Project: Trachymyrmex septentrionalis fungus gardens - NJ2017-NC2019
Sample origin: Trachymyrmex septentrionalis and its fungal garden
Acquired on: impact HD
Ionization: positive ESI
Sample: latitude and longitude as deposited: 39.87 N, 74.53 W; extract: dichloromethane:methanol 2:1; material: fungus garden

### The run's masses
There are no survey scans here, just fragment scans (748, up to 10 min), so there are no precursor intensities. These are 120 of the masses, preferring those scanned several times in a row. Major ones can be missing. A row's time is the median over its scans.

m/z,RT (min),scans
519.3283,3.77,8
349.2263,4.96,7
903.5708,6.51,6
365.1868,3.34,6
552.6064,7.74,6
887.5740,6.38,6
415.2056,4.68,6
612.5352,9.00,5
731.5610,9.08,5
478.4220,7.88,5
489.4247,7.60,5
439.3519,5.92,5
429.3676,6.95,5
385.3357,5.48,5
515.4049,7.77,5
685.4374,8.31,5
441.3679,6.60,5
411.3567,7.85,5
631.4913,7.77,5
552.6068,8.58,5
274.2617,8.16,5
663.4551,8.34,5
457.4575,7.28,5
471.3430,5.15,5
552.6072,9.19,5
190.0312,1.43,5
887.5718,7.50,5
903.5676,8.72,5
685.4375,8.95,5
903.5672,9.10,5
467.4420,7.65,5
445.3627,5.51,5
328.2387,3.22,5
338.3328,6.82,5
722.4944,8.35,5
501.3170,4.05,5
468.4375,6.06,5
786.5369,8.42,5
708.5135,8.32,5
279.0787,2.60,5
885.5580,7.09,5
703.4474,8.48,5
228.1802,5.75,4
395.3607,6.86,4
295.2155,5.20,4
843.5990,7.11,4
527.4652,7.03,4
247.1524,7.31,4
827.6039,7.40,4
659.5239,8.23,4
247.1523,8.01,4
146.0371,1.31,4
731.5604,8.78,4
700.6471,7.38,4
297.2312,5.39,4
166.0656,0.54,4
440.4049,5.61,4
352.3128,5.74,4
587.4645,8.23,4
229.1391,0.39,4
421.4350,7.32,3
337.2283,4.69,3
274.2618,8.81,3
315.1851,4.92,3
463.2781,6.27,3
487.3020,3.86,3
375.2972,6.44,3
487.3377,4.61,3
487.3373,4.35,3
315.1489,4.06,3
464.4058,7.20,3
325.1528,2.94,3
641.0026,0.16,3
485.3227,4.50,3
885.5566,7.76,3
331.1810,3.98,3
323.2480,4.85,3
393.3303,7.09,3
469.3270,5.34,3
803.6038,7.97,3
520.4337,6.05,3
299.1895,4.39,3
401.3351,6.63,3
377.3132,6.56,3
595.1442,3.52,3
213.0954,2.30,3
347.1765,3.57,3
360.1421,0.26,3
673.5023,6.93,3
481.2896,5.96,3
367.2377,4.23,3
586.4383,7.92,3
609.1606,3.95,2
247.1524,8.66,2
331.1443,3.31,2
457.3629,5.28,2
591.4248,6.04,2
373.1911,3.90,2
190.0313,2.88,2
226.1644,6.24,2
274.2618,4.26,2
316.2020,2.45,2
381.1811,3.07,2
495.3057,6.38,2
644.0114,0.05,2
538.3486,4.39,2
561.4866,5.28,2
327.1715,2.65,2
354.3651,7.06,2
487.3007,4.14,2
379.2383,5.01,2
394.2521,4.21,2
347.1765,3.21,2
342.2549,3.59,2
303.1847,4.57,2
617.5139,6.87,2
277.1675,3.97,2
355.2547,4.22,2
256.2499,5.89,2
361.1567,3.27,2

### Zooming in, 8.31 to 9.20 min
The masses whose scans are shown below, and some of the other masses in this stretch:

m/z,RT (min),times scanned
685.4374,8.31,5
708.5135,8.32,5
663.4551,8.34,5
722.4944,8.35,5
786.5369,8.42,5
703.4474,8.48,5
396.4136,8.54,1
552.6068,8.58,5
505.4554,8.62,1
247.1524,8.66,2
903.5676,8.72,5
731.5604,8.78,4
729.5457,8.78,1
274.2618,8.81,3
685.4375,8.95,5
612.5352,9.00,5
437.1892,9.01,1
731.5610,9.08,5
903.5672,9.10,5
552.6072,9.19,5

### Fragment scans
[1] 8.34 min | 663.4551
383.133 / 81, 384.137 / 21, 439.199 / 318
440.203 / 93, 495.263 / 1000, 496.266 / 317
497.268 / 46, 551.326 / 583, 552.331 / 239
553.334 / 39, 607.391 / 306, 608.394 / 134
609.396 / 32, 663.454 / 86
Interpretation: The ion is C42H64O4P+. A better scan would help confirm this.

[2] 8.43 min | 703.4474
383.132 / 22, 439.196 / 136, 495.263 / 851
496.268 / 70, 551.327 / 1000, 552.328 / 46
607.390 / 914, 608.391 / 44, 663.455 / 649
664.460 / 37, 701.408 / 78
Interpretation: Best ion formula, uncertain: C42H65NaO5P+. Confidence 0.87.
Peaks:
  495.263 C28H41NaO4P+
  663.455 C42H64O4P+

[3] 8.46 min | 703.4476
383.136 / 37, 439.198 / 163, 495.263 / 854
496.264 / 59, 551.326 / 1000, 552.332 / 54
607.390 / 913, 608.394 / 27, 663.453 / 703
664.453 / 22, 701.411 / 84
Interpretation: Best ion formula, uncertain: C42H65NaO5P+. Confidence 0.87.
Peaks:
  495.263 C28H41NaO4P+
  551.326 C32H49NaO4P+

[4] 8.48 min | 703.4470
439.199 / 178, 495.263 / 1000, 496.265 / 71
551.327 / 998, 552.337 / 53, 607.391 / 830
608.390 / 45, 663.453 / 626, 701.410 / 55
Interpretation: Best ion formula, uncertain: C42H65NaO5P+. Confidence 0.87.
Peaks:
  495.263 C28H41NaO4P+
  607.391 C38H56O4P+
  663.453 C42H64O4P+

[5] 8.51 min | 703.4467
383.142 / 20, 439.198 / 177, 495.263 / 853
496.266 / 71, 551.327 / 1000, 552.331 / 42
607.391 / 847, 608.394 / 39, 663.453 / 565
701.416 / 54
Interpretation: Best ion formula, uncertain: C42H65NaO5P+. Confidence 0.87.
Peaks:
  495.263 C28H41NaO4P+
  551.327 C32H49NaO4P+
  607.391 C38H56O4P+

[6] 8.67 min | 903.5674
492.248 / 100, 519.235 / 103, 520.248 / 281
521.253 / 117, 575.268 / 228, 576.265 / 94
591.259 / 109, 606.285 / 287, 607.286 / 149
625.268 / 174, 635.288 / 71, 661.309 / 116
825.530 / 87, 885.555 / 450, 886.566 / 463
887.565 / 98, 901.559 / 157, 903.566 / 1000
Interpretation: Best ion formula, uncertain: C55H75N4O7+. A better scan would help confirm this.

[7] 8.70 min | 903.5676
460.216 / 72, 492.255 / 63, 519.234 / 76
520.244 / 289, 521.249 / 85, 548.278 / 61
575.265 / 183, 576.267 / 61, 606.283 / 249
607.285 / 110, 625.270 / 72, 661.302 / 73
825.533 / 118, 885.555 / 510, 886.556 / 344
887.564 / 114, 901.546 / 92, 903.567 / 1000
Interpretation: Best ion formula, uncertain: C55H75N4O7+. This spectrum alone may not be enough to confirm it. Confidence 0.54.
Peaks:
  460.216 C31H28N2O2+•
  492.255 C36H32N2+•
  520.244 C29H34N3O6+
  575.265 C35H35N4O4+
  606.283 C36H38N4O5+•
  661.302 C39H41N4O6+
  825.533 C53H69N4O4+
  885.555 C55H73N4O6+
  903.567 C55H75N4O7+ precursor

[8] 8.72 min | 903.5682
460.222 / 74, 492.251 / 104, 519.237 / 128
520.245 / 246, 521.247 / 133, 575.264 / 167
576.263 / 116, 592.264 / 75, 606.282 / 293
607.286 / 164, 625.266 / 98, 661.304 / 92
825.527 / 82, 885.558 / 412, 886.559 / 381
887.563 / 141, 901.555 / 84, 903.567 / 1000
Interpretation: Best ion formula, uncertain: C55H75N4O7+. This spectrum alone may not be enough to confirm it. Confidence 0.52.
Peaks:
  460.222 C27H30N3O4+
  520.245 C29H34N3O6+
  575.264 C35H35N4O4+
  576.263 C36H36N2O5+•
  606.282 C36H38N4O5+•
  625.266 C35H37N4O7+
  661.304 C41H43NO7+•
  825.527 C50H71N3O7+•
  886.559 C55H74N4O6+•
  903.567 C55H75N4O7+ precursor

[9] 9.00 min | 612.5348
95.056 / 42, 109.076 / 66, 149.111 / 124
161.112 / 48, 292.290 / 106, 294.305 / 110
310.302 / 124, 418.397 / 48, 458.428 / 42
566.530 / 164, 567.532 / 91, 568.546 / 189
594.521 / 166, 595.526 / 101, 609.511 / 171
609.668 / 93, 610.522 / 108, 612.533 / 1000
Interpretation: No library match. No formula scored well. Fragments with one fitting formula: 109.076 C6H9N2+.

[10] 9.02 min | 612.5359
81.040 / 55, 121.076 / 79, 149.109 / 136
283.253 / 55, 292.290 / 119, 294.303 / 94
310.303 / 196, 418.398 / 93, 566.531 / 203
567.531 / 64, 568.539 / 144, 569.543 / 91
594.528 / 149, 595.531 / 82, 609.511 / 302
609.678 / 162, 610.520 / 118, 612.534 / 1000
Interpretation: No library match. No formula scored well. Fragments with one fitting formula: 121.076 C7H9N2+.

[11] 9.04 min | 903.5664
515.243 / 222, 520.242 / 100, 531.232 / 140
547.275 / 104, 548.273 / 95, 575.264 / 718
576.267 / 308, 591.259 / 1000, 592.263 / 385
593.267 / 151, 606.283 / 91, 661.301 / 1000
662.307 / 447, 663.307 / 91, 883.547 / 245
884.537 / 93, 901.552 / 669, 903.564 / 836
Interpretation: Best ion formula, uncertain: C55H75N4O7+. This spectrum alone may not be enough to confirm it. Confidence 0.53.
Peaks:
  575.264 C35H35N4O4+
  591.259 C35H35N4O5+
  661.301 C39H41N4O6+
  903.564 C55H75N4O7+ precursor

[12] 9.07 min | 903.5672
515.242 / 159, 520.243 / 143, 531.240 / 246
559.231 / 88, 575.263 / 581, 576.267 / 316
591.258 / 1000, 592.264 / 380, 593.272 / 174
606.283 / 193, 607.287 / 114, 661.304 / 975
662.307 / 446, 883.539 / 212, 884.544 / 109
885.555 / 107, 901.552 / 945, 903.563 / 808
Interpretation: Best ion formula, uncertain: C55H75N4O7+. This spectrum alone may not be enough to confirm it. Confidence 0.51.
Peaks:
  515.242 C32H35O6+
  520.243 C29H34N3O6+
  531.240 C33H31N4O3+
  575.263 C32H37N3O7+•
  591.258 C35H35N4O5+
  606.283 C36H38N4O5+•
  661.304 C41H43NO7+•
  884.544 C55H72N4O6+•
  885.555 C55H73N4O6+
  903.563 C55H75N4O7+ precursor

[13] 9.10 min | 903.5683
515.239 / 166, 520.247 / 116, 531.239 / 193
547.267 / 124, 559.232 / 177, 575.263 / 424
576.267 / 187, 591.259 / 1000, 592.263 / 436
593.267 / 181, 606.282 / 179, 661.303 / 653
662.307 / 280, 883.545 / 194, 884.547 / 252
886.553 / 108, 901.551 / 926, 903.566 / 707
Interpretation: Best ion formula, uncertain: C55H75N4O7+. This spectrum alone may not be enough to confirm it. Confidence 0.53.
Peaks:
  547.267 C31H37N3O6+•
  559.232 C31H33N3O7+•
  575.263 C32H37N3O7+•
  591.259 C35H35N4O5+
  606.282 C36H38N4O5+•
  661.303 C39H41N4O6+
  884.547 C55H72N4O6+•
  903.566 C55H75N4O7+ precursor

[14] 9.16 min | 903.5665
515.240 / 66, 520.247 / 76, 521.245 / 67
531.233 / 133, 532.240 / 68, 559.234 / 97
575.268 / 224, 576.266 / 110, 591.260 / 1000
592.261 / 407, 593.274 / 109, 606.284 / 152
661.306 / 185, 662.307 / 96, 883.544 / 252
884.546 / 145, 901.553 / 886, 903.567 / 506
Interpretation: Best ion formula, uncertain: C55H75N4O7+. This spectrum alone may not be enough to confirm it.

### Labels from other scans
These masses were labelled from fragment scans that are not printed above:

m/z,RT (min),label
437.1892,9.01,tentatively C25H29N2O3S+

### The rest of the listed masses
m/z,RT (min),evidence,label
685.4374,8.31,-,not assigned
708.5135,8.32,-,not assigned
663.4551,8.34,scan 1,probably C42H64O4P+
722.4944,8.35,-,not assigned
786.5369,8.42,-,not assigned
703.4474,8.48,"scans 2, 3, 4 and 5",tentatively C42H65NaO5P+
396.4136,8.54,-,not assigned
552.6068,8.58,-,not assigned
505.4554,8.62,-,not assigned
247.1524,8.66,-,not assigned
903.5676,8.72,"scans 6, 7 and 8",tentatively C55H75N4O7+
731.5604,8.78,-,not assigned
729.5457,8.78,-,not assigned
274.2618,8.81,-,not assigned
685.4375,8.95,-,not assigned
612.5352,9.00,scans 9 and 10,not assigned
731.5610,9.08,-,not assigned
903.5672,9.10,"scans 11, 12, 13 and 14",tentatively C55H75N4O7+
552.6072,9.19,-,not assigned